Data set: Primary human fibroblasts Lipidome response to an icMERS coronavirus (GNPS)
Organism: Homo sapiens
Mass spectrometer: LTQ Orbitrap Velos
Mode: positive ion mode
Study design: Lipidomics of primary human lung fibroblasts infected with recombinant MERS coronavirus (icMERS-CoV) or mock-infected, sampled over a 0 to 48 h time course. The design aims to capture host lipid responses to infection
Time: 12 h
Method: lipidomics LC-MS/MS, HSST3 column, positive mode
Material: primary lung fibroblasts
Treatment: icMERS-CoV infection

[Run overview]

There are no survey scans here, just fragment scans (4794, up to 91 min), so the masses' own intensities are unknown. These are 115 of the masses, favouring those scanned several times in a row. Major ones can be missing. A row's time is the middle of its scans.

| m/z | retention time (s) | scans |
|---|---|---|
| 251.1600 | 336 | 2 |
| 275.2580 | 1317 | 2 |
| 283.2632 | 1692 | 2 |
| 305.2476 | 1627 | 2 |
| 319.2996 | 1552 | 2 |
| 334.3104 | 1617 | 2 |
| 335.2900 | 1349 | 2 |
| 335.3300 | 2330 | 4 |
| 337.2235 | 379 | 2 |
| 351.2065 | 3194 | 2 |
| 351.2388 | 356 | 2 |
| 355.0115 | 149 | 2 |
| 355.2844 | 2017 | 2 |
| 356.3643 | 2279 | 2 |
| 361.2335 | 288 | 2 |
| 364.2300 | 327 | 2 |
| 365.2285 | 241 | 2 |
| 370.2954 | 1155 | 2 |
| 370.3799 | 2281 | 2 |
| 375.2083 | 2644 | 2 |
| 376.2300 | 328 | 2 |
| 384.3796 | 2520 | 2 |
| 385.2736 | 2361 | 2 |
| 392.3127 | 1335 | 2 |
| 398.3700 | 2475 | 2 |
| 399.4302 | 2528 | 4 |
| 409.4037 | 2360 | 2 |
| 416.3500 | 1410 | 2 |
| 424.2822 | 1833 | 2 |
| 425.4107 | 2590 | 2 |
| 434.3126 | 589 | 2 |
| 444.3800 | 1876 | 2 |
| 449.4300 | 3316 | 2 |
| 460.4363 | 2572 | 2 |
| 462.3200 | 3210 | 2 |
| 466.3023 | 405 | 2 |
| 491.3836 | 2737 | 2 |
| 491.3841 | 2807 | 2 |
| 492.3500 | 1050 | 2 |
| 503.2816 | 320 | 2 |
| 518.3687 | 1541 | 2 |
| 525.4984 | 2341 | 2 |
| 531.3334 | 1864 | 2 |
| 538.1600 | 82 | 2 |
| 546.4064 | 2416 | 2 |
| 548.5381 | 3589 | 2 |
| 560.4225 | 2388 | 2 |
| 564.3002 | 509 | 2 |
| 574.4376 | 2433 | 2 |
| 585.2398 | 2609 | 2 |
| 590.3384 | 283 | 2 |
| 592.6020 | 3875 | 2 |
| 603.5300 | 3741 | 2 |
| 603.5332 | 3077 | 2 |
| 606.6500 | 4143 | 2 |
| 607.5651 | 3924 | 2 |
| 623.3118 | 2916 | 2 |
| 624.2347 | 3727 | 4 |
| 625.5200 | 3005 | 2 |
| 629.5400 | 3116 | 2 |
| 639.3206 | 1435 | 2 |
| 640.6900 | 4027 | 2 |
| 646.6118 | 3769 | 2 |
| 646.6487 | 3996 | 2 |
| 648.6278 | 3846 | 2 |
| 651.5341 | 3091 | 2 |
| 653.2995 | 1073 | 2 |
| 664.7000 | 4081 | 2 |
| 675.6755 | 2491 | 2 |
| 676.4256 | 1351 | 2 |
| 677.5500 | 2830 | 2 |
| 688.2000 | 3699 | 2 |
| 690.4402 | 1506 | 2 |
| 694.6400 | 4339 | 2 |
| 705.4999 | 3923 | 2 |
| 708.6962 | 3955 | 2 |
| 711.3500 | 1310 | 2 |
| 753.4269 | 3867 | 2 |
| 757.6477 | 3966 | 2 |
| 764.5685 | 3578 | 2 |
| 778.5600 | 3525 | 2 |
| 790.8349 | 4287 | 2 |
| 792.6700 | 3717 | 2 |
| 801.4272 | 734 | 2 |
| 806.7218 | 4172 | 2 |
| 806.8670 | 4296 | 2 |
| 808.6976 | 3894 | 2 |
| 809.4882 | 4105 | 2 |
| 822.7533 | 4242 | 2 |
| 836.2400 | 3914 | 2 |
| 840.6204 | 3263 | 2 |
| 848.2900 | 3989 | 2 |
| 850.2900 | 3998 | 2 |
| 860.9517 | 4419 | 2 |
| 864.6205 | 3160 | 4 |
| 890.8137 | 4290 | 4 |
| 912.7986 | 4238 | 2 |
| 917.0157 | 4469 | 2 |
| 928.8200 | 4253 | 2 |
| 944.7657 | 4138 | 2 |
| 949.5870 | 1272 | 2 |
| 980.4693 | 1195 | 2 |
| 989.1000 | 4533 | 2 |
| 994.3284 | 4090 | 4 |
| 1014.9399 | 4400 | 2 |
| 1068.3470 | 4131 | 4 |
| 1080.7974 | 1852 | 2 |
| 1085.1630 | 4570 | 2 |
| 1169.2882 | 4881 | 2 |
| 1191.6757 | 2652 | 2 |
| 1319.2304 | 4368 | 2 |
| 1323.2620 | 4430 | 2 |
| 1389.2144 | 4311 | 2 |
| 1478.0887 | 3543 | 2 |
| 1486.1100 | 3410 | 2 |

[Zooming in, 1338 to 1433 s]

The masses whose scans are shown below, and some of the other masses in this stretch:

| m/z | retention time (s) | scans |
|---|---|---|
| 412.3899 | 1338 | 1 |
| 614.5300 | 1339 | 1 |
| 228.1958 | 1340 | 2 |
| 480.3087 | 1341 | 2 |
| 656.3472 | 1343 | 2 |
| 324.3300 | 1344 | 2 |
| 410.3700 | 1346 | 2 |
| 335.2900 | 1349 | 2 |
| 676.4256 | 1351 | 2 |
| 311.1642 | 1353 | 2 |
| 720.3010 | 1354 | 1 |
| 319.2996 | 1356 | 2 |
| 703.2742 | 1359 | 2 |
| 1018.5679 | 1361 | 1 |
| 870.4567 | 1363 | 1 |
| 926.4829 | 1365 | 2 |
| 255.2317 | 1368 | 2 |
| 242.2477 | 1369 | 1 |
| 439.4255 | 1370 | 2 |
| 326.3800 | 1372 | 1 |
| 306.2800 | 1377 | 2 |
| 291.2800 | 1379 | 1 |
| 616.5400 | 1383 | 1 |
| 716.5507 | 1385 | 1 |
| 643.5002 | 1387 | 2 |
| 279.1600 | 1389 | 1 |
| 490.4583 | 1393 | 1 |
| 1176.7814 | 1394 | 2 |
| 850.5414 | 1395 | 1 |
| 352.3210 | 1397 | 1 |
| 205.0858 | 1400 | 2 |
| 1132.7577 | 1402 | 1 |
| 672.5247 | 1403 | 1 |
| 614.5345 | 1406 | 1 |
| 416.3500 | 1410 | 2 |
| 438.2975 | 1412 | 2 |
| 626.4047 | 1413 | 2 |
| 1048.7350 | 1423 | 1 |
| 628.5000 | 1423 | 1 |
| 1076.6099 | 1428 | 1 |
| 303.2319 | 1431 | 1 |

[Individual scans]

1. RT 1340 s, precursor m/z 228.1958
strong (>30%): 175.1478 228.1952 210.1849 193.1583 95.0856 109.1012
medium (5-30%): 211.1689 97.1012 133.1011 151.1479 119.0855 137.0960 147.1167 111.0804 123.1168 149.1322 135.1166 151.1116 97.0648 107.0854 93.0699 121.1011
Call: Composition C13H26NO2+; not identified further.
Peak assignments: 228.1952: C13H26NO2+ precursor; 211.1689: C13H23O2+ (loss of NH3); 210.1849: C13H24NO+ (loss of H2O); 193.1583: C13H21O+ (loss of H2O + NH3); 175.1478: C13H19+ (loss of 2 H2O + NH3); 151.1479: C11H19+ (loss of C2H7NO2); 151.1116: C10H15O+; 149.1322: C11H17+; 147.1167: C11H15+; 135.1166: C10H15+; 133.1011: C10H13+; 123.1168: C9H15+ (loss of C4H11NO2); 121.1011: C9H13+; 119.0855: C9H11+; 111.0804: C7H11O+ (loss of C6H15NO); 109.1012: C8H13+ (loss of C5H13NO2); 107.0854: C8H11+; 97.1012: C7H13+ (loss of C6H13NO2); 97.0648: C6H9O+ (loss of C7H17NO); 95.0856: C7H11+ (loss of C6H15NO2); 93.0699: C7H9+

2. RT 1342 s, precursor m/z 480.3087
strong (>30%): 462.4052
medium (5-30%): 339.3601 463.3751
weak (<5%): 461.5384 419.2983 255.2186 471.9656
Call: Composition C23H47NO7P+; not identified further. A better scan would help confirm this. Much of the strong signal is not assigned to this ion.

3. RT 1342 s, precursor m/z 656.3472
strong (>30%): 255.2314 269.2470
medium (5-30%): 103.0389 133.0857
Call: By mass alone: 103.0389 C4H7O3+. Ranked ion formulas (unconfirmed): C29H54NO15+, score 0.23. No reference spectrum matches.

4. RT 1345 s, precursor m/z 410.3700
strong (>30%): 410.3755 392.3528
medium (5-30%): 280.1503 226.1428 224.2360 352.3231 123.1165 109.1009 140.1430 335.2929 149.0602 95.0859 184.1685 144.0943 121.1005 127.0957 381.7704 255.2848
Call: By mass alone: 140.1430 C9H18N+, 123.1165 C9H15+, 121.1005 C9H13+, 109.1009 C8H13+, 95.0859 C7H11+. No confident formula. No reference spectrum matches.

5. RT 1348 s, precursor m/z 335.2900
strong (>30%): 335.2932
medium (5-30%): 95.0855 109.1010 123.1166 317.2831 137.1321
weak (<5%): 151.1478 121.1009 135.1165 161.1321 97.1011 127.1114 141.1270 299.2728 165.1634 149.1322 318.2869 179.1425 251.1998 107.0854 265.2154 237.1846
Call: By mass alone: 135.1165 C10H15+, 123.1166 C9H15+, 121.1009 C9H13+, 109.1010 C8H13+, 107.0854 C8H11+, 97.1011 C7H13+, 95.0855 C7H11+. Ranked ion formulas (unconfirmed): C17H39N2O4+, score 0.38; C20H40NaO2+, score 0.08. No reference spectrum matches.

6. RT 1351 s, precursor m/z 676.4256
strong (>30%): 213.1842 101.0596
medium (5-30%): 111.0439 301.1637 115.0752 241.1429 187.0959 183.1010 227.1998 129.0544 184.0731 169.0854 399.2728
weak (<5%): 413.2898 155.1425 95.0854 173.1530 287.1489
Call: Ranked ion formulas (unconfirmed): C34H62NO12+, score 0.16. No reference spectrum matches.

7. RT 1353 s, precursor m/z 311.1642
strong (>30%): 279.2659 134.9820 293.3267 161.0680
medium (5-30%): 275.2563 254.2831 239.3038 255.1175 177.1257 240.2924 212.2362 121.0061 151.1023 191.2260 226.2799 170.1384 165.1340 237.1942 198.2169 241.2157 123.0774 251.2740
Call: Composition C20H23O3+; not identified further. A better scan would help confirm this. Much of the strong signal is not assigned to this ion.

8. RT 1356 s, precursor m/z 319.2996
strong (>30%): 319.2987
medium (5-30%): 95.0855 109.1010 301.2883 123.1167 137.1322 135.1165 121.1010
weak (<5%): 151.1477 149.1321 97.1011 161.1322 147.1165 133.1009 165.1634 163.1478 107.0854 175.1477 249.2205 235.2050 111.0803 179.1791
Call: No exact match. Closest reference: FA 18:2 ([M+H-H2O]+ 263.2369), shifted by +56.0626 (+C4H8). Ion formula C22H39O+. Reads as C4H8 more (longer chain).
Peak assignments: 319.2987: C22H39O+ precursor; 301.2883: C22H37+ (loss of H2O); 179.1791: C13H23+ (loss of C9H16O); 175.1477: C13H19+ (loss of C9H20O); 165.1634: C12H21+ (loss of C10H18O); 163.1478: C12H19+ (loss of C10H20O); 161.1322: C12H17+ (loss of C10H22O); 151.1477: C11H19+ (loss of C11H20O); 149.1321: C11H17+ (loss of C11H22O); 147.1165: C11H15+ (loss of C11H24O); 137.1322: C10H17+ (loss of C12H22O); 135.1165: C10H15+ (loss of C12H24O); 133.1009: C10H13+ (loss of C12H26O); 123.1167: C9H15+ (loss of C13H24O); 121.1010: C9H13+ (loss of C13H26O); 111.0803: C7H11O+; 109.1010: C8H13+; 107.0854: C8H11+; 97.1011: C7H13+; 95.0855: C7H11+

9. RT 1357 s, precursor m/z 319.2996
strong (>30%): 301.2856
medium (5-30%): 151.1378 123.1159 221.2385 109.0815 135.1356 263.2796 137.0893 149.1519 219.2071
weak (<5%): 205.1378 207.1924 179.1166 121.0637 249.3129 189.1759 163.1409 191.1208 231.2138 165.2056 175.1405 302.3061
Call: Best ion formula, uncertain: C22H39O+.

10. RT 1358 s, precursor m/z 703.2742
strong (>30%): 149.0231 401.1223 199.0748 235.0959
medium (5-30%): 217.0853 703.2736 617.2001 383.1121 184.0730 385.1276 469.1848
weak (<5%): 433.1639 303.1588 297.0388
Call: Ranked ion formulas (unconfirmed): C39H43O12+, score 0.16. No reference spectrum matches.

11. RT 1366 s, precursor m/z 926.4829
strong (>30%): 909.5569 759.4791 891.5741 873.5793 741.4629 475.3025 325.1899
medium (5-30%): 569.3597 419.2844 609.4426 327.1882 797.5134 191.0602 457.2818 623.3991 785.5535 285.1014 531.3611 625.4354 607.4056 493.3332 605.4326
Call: Composition C57H68NO10+; not identified further. A better scan would help confirm this.
Peak assignments: 759.4791: C54H63O3+ (loss of C3H5NO7); 741.4629: C54H61O2+ (loss of C3H7NO8); 625.4354: C46H57O+; 609.4426: C46H57+; 605.4326: C43H57O2+; 569.3597: C38H49O4+; 531.3611: C39H47O+; 475.3025: C28H43O6+; 325.1899: C17H27NO5+•

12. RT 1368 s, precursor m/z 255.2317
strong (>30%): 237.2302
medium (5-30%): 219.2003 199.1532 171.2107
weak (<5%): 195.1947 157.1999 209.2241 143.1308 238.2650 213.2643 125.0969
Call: Best ion formula, uncertain: C16H31O2+. Much of the strong signal is not assigned to this ion.

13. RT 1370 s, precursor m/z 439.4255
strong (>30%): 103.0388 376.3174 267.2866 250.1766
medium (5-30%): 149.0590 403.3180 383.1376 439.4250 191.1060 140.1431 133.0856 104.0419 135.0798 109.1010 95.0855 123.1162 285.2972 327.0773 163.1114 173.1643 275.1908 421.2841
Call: By mass alone: 140.1431 C9H18N+, 123.1162 C9H15+, 109.1010 C8H13+, 103.0388 C4H7O3+, 95.0855 C7H11+. No confident formula. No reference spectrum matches.

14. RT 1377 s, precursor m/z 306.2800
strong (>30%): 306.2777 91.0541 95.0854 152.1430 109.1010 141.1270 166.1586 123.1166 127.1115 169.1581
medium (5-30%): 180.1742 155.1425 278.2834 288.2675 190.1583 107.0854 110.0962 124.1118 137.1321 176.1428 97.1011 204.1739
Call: Composition C20H36NO+; not identified further.
Peak assignments: 306.2777: C20H36NO+ precursor; 288.2675: C20H34N+ (loss of H2O); 278.2834: C19H36N+ (loss of CO); 204.1739: C14H22N+ (loss of C6H14O); 190.1583: C13H20N+ (loss of C7H16O); 180.1742: C12H22N+ (loss of C8H14O); 176.1428: C12H18N+ (loss of C8H18O); 169.1581: C11H21O+ (loss of C9H15N); 166.1586: C11H20N+ (loss of C9H16O); 155.1425: C10H19O+ (loss of C10H17N); 152.1430: C10H18N+ (loss of C10H18O); 141.1270: C9H17O+ (loss of C11H19N); 137.1321: C10H17+ (loss of C10H19NO); 127.1115: C8H15O+ (loss of C12H21N); 124.1118: C8H14N+ (loss of C12H22O); 123.1166: C9H15+ (loss of C11H21NO); 110.0962: C7H12N+ (loss of C13H24O); 109.1010: C8H13+ (loss of C12H23NO); 107.0854: C8H11+ (loss of C12H25NO); 97.1011: C7H13+; 95.0854: C7H11+; 91.0541: C7H7+

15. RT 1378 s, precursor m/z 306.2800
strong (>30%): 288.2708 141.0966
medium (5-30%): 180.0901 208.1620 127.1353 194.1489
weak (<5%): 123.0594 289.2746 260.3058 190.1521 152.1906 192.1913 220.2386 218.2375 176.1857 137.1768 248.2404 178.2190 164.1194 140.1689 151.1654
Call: Composition C20H36NO+; not identified further. A better scan would help confirm this.

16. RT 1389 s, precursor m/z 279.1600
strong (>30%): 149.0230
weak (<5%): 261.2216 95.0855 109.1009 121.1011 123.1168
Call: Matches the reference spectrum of Dibutyl phthalate. Formula C16H22O4, ion [M+H]+, structure CCCCOC(=O)c1ccccc1C(=O)OCCCC. A positional isomer or stereoisomer could give the same spectrum.
Peak assignments: 149.0230: C8H5O3+ (loss of C8H18O); 123.1168: C9H15+ (loss of C7H8O4); 121.1011: C9H13+ (loss of C7H10O4); 109.1009: C8H13+ (loss of C8H10O4); 95.0855: C7H11+ (loss of C9H12O4)

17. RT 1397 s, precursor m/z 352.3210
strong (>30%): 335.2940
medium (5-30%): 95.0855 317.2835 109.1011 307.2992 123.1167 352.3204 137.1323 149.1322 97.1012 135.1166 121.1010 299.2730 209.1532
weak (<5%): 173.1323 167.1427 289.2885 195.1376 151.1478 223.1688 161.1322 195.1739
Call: Composition C22H42NO2+; not identified further.
Peak assignments: 352.3204: C22H42NO2+ precursor; 335.2940: C22H39O2+ (loss of NH3); 317.2835: C22H37O+ (loss of H2O + NH3); 307.2992: C21H39O+ (loss of CH3NO); 299.2730: C22H35+ (loss of 2 H2O + NH3); 289.2885: C21H37+ (loss of CH5NO2); 223.1688: C14H23O2+ (loss of C8H19N); 209.1532: C13H21O2+ (loss of C9H21N); 195.1376: C12H19O2+ (loss of C10H23N); 173.1323: C13H17+; 167.1427: C11H19O+ (loss of C11H23NO); 161.1322: C12H17+; 151.1478: C11H19+; 149.1322: C11H17+; 137.1323: C10H17+; 135.1166: C10H15+; 123.1167: C9H15+; 121.1010: C9H13+; 109.1011: C8H13+; 97.1012: C7H13+; 95.0855: C7H11+

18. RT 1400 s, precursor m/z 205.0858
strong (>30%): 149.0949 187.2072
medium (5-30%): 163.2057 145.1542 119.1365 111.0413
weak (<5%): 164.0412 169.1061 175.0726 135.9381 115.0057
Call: Composition C12H13O3+; not identified further. A better scan would help confirm this. Much of the strong signal is not assigned to this ion.

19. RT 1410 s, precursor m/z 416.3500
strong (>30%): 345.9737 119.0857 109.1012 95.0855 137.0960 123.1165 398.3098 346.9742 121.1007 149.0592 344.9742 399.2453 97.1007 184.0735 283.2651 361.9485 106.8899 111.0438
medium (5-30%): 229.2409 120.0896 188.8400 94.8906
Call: By mass alone: 123.1165 C9H15+, 121.1007 C9H13+, 119.0857 C9H11+, 109.1012 C8H13+, 97.1007 C7H13+, 95.0855 C7H11+. No confident formula. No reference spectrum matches.

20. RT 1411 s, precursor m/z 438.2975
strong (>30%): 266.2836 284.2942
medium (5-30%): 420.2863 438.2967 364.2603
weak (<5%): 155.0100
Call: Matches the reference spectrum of LPE O-16:1: C21H44NO6P, ion [M+H]+.
Peak assignments: 438.2967: C21H45NO6P+ precursor; 420.2863: C21H43NO5P+ (loss of H2O); 364.2603: C18H39NO4P+ (loss of C3H6O2); 284.2942: C18H38NO+ (loss of C3H7O5P); 266.2836: C18H36N+ (loss of C3H9O6P); 155.0100: C3H8O5P+

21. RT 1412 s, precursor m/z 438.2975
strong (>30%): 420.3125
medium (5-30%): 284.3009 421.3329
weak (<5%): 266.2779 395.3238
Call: Composition C21H45NO6P+; not identified further. A better scan would help confirm this. Much of the strong signal is not assigned to this ion.

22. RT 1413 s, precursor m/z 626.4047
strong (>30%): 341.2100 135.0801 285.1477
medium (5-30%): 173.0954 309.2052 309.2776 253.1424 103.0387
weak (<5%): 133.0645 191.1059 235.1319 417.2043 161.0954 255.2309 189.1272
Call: Likely formula C37H52O7 ([M+NH4]+, ion C37H56NO7+).
Peak assignments: 341.2100: C22H29O3+; 309.2776: C20H37O2+; 309.2052: C18H29O4+; 285.1477: C18H21O3+; 253.1424: C14H21O4+; 173.0954: C12H13O+; 135.0801: C9H11O+; 133.0645: C9H9O+; 103.0387: C4H7O3+

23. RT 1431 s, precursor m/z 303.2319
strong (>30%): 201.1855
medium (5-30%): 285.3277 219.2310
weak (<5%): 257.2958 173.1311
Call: Composition C20H31O2+; not identified further.
Peak assignments: 201.1855: C12H25O2+ (loss of C8H6)

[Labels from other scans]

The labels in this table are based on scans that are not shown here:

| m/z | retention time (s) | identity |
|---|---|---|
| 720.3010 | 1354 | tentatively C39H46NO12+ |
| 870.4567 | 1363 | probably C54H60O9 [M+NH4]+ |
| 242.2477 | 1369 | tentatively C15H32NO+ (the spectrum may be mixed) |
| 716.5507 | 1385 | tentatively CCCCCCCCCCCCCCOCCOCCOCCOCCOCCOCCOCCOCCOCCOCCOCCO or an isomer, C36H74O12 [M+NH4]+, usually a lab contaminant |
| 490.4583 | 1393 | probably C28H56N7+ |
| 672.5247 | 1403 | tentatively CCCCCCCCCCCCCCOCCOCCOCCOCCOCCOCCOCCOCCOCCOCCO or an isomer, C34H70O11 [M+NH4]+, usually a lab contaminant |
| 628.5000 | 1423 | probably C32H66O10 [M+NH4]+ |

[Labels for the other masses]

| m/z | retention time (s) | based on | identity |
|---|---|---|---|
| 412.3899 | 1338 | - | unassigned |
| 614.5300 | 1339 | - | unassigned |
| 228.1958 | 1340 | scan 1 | C13H26NO2+ |
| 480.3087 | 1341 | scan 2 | probably C23H47NO7P+ (the spectrum may be mixed) |
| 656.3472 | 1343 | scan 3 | unassigned |
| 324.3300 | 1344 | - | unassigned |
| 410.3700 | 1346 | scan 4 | unassigned |
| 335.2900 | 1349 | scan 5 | unassigned |
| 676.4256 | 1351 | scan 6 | unassigned |
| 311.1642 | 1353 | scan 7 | probably C20H23O3+ (the spectrum may be mixed) |
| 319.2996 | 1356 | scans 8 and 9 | C22H39O+ |
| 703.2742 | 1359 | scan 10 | unassigned |
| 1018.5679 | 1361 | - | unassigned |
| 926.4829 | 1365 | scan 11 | probably C57H68NO10+ |
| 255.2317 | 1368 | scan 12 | tentatively C16H31O2+ (the spectrum may be mixed) |
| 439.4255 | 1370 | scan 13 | unassigned |
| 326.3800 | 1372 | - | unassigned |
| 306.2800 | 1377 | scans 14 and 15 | C20H36NO+ |
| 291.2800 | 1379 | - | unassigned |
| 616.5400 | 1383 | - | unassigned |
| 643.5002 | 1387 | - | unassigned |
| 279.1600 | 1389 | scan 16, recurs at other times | putatively Dibutyl phthalate or an isomer, C16H22O4 [M+H]+, usually a lab contaminant (perhaps background, or a peak's tail) |
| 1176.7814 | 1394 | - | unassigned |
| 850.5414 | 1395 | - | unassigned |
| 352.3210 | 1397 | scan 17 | C22H42NO2+ |
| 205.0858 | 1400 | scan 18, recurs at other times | probably C12H13O3+ (the spectrum may be mixed) (perhaps background, or a peak's tail) |
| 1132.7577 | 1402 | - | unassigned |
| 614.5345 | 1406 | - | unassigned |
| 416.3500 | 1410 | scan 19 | unassigned |
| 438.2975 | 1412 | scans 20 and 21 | putatively LPE O-16:1, C21H44NO6P [M+H]+ |
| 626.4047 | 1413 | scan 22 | probably C37H52O7 [M+NH4]+ |
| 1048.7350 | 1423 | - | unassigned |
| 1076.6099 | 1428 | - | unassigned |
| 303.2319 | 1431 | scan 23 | C20H31O2+ |